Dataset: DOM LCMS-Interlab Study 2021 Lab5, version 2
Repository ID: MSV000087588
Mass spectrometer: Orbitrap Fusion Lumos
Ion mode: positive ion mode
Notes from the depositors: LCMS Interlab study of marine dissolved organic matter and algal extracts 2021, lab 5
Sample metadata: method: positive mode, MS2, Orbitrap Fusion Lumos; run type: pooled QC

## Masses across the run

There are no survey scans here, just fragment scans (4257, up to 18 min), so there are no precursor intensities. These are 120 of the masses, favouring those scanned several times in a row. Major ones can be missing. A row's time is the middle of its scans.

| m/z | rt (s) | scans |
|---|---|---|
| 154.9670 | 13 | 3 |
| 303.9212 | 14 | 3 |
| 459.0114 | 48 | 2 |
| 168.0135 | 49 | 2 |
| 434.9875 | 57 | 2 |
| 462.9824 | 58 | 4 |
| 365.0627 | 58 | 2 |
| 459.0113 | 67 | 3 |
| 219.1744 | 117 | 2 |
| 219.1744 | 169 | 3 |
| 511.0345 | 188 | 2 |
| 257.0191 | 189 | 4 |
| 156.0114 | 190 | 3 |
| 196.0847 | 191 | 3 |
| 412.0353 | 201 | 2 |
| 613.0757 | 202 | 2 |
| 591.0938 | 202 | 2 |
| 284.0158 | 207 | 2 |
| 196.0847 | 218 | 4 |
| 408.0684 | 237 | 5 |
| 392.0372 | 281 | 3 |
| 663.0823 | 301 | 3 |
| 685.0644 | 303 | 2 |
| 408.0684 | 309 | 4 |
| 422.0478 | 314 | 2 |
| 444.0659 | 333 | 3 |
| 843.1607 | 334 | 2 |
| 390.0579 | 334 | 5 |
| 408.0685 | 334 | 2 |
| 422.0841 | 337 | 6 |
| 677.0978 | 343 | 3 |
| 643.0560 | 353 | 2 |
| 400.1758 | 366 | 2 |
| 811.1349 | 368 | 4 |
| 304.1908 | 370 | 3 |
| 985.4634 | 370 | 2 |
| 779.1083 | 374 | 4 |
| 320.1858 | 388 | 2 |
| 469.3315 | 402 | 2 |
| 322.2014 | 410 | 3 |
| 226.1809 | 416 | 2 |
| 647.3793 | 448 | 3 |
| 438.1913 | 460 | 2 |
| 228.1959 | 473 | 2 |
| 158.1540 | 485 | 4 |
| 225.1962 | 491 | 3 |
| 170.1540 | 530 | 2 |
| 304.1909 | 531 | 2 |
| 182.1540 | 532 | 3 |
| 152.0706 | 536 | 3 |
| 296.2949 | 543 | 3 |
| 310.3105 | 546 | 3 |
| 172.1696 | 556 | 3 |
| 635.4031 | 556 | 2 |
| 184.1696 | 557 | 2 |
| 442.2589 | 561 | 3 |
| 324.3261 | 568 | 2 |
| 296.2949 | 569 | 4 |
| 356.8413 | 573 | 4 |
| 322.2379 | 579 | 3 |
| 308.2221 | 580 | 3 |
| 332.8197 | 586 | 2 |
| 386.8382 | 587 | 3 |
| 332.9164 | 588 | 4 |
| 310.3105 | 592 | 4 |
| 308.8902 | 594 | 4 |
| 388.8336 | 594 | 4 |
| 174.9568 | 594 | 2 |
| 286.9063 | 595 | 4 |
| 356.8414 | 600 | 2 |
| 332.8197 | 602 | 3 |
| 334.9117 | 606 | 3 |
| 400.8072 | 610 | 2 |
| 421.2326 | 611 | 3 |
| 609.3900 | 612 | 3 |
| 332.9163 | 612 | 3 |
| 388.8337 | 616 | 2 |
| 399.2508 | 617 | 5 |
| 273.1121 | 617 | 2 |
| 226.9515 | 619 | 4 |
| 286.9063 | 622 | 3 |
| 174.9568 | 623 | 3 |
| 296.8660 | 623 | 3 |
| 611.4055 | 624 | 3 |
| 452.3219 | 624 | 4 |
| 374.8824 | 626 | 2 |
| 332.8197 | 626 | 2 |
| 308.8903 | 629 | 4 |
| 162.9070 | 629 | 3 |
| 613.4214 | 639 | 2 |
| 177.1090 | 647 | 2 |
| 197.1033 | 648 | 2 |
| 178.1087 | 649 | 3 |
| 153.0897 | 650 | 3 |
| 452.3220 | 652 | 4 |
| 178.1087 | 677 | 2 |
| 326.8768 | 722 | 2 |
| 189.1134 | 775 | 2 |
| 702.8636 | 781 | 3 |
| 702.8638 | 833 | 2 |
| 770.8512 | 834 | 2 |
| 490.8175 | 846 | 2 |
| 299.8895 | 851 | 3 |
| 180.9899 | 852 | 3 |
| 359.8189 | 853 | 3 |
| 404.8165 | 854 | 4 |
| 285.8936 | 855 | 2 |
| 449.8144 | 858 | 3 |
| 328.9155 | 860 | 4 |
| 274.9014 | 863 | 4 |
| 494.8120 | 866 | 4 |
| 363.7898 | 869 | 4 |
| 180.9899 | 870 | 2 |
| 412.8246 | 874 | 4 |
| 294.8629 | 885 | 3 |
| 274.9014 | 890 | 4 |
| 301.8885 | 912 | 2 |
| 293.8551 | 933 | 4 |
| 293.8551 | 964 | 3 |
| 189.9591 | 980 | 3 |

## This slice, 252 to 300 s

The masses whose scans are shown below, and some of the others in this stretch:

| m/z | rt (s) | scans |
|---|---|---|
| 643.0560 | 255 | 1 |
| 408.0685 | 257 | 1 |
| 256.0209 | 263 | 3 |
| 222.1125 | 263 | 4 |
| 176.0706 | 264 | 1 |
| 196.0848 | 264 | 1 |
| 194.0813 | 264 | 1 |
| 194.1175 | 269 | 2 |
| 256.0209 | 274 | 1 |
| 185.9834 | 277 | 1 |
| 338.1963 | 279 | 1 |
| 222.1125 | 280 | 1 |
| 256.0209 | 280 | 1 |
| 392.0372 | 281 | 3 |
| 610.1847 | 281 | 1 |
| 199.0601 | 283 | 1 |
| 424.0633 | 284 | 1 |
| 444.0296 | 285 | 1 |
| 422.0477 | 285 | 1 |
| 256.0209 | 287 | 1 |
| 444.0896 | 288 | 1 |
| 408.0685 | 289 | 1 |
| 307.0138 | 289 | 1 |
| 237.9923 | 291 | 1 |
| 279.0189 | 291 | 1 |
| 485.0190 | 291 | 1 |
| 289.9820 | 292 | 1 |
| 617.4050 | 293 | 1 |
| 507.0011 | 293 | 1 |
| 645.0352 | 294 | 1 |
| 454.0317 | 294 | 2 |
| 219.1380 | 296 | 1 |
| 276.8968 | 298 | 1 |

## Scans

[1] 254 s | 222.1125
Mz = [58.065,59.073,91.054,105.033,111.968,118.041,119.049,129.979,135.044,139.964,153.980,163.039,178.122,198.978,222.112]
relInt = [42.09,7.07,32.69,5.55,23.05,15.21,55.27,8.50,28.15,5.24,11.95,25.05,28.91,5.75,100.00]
The ion is C12H16NO3+.
Peaks: 222.112 precursor; 178.122 C11H16NO+; 163.039 C9H7O3+; 135.044 C8H7O2+; 119.049 C8H7O+; 118.041 C8H6O+•; 105.033 C7H5O+; 91.054 C7H7+; 58.065 C3H8N+

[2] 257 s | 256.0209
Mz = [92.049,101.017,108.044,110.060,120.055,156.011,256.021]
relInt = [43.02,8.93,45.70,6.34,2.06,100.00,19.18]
[M+H]+, C9H9N3O2S2, Nc1ccc(S(=O)(=O)Nc2nccs2)cc1, Sulfathiazole [level 2]. Belongs to Benzenoids / Benzene and substituted derivatives.
Peaks: 256.021 precursor; 156.011 C6H6NO2S+ from *S(=O)(=O)c1ccc(N)cc1; 120.055 C6H6N3+; 110.060 C6H8NO+; 108.044 C6H6NO+; 101.017 C3H5N2S+; 92.049 C6H6N+ from *c1ccc(N)cc1

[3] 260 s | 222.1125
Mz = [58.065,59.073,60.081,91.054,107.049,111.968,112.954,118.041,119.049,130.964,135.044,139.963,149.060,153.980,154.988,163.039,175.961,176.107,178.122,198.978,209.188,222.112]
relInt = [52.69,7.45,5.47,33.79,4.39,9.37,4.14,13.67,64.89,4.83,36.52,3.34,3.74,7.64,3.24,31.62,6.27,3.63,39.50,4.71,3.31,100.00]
The ion is C12H16NO3+.
Peaks: 222.112 precursor; 178.122 C11H16NO+; 176.107 C11H14NO+; 163.039 C9H7O3+; 149.060 C9H9O2+; 135.044 C8H7O2+; 119.049 C8H7O+; 118.041 C8H6O+•; 107.049 C7H7O+; 91.054 C7H7+; 60.081 C3H10N+; 58.065 C3H8N+

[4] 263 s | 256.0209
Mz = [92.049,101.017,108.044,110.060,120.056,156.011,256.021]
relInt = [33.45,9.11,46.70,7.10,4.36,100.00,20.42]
Level 2: Sulfathiazole | C9H9N3O2S2 | [M+H]+ | Nc1ccc(S(=O)(=O)Nc2nccs2)cc1. (Benzenoids / Benzene and substituted derivatives).
Peaks: 256.021 precursor; 156.011 C6H6NO2S+ from *S(=O)(=O)c1ccc(N)cc1; 120.056 C6H6N3+; 110.060 C6H8NO+; 108.044 C6H6NO+; 101.017 C3H5N2S+; 92.049 C6H6N+ from *c1ccc(N)cc1

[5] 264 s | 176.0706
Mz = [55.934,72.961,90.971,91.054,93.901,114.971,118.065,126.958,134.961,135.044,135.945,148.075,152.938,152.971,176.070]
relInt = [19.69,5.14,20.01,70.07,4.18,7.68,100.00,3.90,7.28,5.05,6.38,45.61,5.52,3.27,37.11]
The ion is C10H10NO2+.
Peaks: 176.070 precursor; 148.075 C9H10NO+; 135.044 C8H7O2+; 118.065 C8H8N+; 91.054 C7H7+

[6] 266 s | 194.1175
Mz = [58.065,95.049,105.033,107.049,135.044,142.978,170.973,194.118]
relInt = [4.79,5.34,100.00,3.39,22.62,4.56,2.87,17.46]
The ion is C11H16NO2+. Class: Benzene and substituted derivatives.
Peaks: 194.118 precursor; 135.044 C8H7O2+; 105.033 C7H5O+; 95.049 C6H7O+; 58.065 C3H8N+

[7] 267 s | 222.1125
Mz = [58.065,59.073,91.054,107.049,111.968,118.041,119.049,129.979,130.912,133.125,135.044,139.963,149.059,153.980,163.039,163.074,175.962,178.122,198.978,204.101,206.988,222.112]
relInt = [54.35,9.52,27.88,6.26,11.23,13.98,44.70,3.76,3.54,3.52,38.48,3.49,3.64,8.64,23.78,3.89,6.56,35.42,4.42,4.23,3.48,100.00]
The ion is C12H16NO3+.
Peaks: 222.112 precursor; 204.101 C12H14NO2+; 178.122 C11H16NO+; 163.074 C10H11O2+; 163.039 C9H7O3+; 149.059 C9H9O2+; 135.044 C8H7O2+; 119.049 C8H7O+; 118.041 C8H6O+•; 107.049 C7H7O+; 91.054 C7H7+; 58.065 C3H8N+

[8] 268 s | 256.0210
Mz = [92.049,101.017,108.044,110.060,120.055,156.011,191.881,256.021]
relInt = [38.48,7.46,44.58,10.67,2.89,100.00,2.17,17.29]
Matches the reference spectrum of Sulfathiazole. Formula C9H9N3O2S2, ion [M+H]+, structure Nc1ccc(S(=O)(=O)Nc2nccs2)cc1. Compound class: Benzene and substituted derivatives.
Peaks: 256.021 precursor; 156.011 C6H6NO2S+ from *S(=O)(=O)c1ccc(N)cc1; 120.055 C6H6N3+; 110.060 C6H8NO+; 108.044 C6H6NO+; 101.017 C3H5N2S+; 92.049 C6H6N+ from *c1ccc(N)cc1

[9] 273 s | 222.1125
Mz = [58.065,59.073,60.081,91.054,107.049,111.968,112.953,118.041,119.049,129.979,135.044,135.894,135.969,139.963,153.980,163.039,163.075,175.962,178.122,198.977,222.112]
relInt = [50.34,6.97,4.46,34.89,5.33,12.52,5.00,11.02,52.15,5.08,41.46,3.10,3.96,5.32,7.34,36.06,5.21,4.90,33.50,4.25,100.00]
The ion is C12H16NO3+.
Peaks: 222.112 precursor; 178.122 C11H16NO+; 163.075 C10H11O2+; 163.039 C9H7O3+; 135.044 C8H7O2+; 119.049 C8H7O+; 118.041 C8H6O+•; 107.049 C7H7O+; 91.054 C7H7+; 60.081 C3H10N+; 58.065 C3H8N+

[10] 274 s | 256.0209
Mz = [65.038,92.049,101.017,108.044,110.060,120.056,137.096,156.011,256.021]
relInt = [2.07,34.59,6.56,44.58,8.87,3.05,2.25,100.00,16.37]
Putatively Sulfathiazole (C9H9N3O2S2, [M+H]+): Nc1ccc(S(=O)(=O)Nc2nccs2)cc1. (Benzene and substituted derivatives).
Peaks: 256.021 precursor; 156.011 C6H6NO2S+ from *S(=O)(=O)c1ccc(N)cc1; 120.056 C6H6N3+; 110.060 C6H8NO+; 108.044 C6H6NO+; 101.017 C3H5N2S+; 92.049 C6H6N+ from *c1ccc(N)cc1; 65.038 C5H5+

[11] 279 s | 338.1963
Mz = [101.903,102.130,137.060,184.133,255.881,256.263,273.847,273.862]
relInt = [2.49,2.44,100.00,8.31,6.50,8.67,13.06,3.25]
The ion is C18H28NO5+. Class: Phenols.
Peaks: 184.133 C10H18NO2+; 137.060 C8H9O2+

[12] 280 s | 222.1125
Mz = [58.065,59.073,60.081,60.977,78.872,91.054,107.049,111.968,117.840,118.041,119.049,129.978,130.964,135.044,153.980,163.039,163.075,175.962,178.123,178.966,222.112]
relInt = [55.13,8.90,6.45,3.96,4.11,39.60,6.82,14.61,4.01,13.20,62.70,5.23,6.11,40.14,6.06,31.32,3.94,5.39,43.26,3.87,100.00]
The ion is C12H16NO3+.
Peaks: 222.112 precursor; 178.123 C11H16NO+; 163.075 C10H11O2+; 163.039 C9H7O3+; 135.044 C8H7O2+; 119.049 C8H7O+; 118.041 C8H6O+•; 107.049 C7H7O+; 91.054 C7H7+; 60.081 C3H10N+; 58.065 C3H8N+

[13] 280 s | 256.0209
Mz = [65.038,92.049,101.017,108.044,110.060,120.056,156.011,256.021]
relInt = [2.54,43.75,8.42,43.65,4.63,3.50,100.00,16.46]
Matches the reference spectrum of Sulfathiazole. Formula C9H9N3O2S2, ion [M+H]+, structure Nc1ccc(S(=O)(=O)Nc2nccs2)cc1. Belongs to Benzenoids > Benzene and substituted derivatives.
Peaks: 256.021 precursor; 156.011 C6H6NO2S+ from *S(=O)(=O)c1ccc(N)cc1; 120.056 C6H6N3+; 110.060 C6H8NO+; 108.044 C6H6NO+; 101.017 C3H5N2S+; 92.049 C6H6N+ from *c1ccc(N)cc1; 65.038 C5H5+

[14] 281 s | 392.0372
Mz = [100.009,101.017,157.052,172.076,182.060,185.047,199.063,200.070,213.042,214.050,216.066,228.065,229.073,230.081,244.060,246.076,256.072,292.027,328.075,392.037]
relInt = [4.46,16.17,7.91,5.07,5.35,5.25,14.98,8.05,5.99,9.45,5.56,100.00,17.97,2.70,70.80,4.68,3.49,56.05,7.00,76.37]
Ion C16H14N3O5S2+, likely [M+H]+ of C16H13N3O5S2; structure open. Class: Benzene and substituted derivatives.
Peaks: 392.037 precursor; 328.075 C16H14N3O3S+; 292.027 C13H10NO5S+; 246.076 C13H12NO4+; 244.060 C13H10NO4+; 229.073 C13H11NO3+•; 228.065 C13H10NO3+; 216.066 C12H10NO3+; 172.076 C11H10NO+; 101.017 C3H5N2S+

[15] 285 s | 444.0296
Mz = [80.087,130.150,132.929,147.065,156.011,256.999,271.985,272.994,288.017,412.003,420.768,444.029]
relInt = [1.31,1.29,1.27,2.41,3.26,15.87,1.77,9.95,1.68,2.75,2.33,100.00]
Tentative formulas, best first: C19H11FN3O7S+, score 0.42; C17H15N3NaO6S2+, score 0.14. Precursor loses CH4O to 412.003.

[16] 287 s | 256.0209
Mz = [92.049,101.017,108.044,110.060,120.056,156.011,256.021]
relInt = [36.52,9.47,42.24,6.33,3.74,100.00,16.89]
[M+H]+, C9H9N3O2S2, O=S(=O)(Nc1nccs1)c1ccc(N)cc1, Sulfathiazole [level 2]. Class: Benzene and substituted derivatives.
Peaks: 256.021 precursor; 156.011 C6H6NO2S+ from *S(=O)(=O)c1ccc(N)cc1; 120.056 C6H6N3+; 110.060 C6H8NO+; 108.044 C6H6NO+; 101.017 C3H5N2S+; 92.049 C6H6N+ from *c1ccc(N)cc1

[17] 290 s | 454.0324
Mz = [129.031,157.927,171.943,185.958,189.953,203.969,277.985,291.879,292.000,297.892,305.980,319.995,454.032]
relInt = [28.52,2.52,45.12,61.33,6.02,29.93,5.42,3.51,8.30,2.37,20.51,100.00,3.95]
Reads as inorganic or metal-containing ion.

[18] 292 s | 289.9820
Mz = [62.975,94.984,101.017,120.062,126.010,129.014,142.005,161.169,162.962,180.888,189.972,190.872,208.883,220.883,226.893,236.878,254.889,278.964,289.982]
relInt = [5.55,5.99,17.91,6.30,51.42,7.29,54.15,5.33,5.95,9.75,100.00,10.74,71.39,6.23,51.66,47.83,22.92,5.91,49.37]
Ion C9H9ClN3O2S2+, likely [M+H]+ of C9H8ClN3O2S2; structure open. Class: Benzene and substituted derivatives.
Possible structures for C9H8ClN3O2S2 [M+H]+ (probability): 0.15 4-amino-3-chloro-N-(1,3-thiazol-2-yl)benzenesulfonamide, Nc1ccc(S(=O)(=O)Nc2nccs2)cc1Cl (in silico); 0.07 4-amino-2-chloro-N-(1,3-thiazol-2-yl)benzenesulfonamide, Nc1ccc(S(=O)(=O)Nc2nccs2)c(Cl)c1; 0.78 other
Peaks: 289.982 precursor; 189.972 C6H5ClNO2S+; 162.962 C5H4ClO2S+; 142.005 C6H5ClNO+; 126.010 C6H5ClN+; 101.017 C3H5N2S+

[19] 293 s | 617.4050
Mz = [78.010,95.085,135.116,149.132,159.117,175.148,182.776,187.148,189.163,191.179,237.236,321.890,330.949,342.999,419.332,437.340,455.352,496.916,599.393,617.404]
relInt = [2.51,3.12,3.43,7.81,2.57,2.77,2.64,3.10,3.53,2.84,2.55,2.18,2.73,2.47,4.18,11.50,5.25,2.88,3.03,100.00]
The ion is C36H57O8+.
Peaks: 617.404 precursor; 599.393 C36H55O7+; 455.352 C30H47O3+; 437.340 C30H45O2+; 191.179 C14H23+; 189.163 C14H21+; 187.148 C14H19+; 175.148 C13H19+; 159.117 C12H15+; 149.132 C11H17+; 135.116 C10H15+; 95.085 C7H11+

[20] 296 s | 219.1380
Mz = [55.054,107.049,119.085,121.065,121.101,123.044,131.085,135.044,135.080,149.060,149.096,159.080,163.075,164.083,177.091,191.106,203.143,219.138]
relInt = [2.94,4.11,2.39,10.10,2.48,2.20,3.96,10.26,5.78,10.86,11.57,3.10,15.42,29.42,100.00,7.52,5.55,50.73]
The ion is C14H19O2+.
Possible structures for C14H18O2 [M+H]+ (probability): 0.12 2,2,7,7-tetramethyl-3,6-dihydrofuro[3,2-g][1]benzofuran, CC1(C)Cc2ccc3c(c2O1)OC(C)(C)C3; 0.05 3,8-dimethyl-2,3,4,7,8,9-hexahydropyrano[2,3-g]chromene, CC1COc2cc3c(cc2C1)OCC(C)C3; 0.04 2,2-dimethyl-7-(2-methylprop-2-enoxy)-3H-1-benzofuran, C=C(C)COc1cccc2c1OC(C)(C)C2; 0.79 other
Peaks: 219.138 precursor; 191.106 C12H15O2+; 177.091 C11H13O2+; 164.083 C10H12O2+•; 163.075 C10H11O2+; 149.096 C10H13O+; 149.060 C9H9O2+; 135.080 C9H11O+; 135.044 C8H7O2+; 121.065 C8H9O+; 107.049 C7H7O+

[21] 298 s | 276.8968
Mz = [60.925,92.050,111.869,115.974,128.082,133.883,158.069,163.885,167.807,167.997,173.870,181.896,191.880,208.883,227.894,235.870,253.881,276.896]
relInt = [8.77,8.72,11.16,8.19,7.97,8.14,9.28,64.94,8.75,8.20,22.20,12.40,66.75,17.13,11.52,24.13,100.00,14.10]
Reads as inorganic or metal-containing ion.

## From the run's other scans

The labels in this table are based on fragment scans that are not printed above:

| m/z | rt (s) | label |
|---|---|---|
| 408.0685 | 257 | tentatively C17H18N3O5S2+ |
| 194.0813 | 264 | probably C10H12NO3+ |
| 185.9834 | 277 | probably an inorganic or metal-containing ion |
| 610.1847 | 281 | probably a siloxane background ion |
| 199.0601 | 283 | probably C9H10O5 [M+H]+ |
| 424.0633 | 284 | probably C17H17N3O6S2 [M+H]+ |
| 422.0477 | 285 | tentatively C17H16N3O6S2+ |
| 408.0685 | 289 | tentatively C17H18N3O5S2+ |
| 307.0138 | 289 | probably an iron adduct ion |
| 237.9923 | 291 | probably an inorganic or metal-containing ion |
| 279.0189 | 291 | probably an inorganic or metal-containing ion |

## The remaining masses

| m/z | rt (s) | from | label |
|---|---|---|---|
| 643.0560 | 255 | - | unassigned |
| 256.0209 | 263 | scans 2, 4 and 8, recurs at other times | putatively Sulfathiazole, C9H9N3O2S2 [M+H]+, often an added standard (perhaps background, or a peak's tail) |
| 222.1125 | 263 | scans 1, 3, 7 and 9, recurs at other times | C12H16NO3+ (perhaps background, or a peak's tail) |
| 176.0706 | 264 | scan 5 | C10H10NO2+ |
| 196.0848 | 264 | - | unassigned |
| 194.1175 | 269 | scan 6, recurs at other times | C11H16NO2+ (perhaps background, or a peak's tail) |
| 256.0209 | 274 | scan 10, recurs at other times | putatively Sulfathiazole, C9H9N3O2S2 [M+H]+, often an added standard (perhaps background, or a peak's tail) |
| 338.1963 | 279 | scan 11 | C18H28NO5+ |
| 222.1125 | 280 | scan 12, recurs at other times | C12H16NO3+ (perhaps background, or a peak's tail) |
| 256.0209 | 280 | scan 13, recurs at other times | putatively Sulfathiazole, C9H9N3O2S2 [M+H]+, often an added standard (perhaps background, or a peak's tail) |
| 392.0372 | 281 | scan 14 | probably C16H13N3O5S2 [M+H]+ |
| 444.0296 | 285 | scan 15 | unassigned |
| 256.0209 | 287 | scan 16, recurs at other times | putatively Sulfathiazole, C9H9N3O2S2 [M+H]+, often an added standard (perhaps background, or a peak's tail) |
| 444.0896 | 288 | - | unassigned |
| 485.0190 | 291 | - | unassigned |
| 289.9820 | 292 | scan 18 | probably C9H8ClN3O2S2 [M+H]+ |
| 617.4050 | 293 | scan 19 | C36H57O8+ |
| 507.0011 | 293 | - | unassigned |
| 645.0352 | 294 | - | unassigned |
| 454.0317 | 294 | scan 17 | probably an inorganic or metal-containing ion |
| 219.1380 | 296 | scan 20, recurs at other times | C14H19O2+ (perhaps background, or a peak's tail) |
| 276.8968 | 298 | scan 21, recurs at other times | probably an inorganic or metal-containing ion (perhaps background, or a peak's tail) |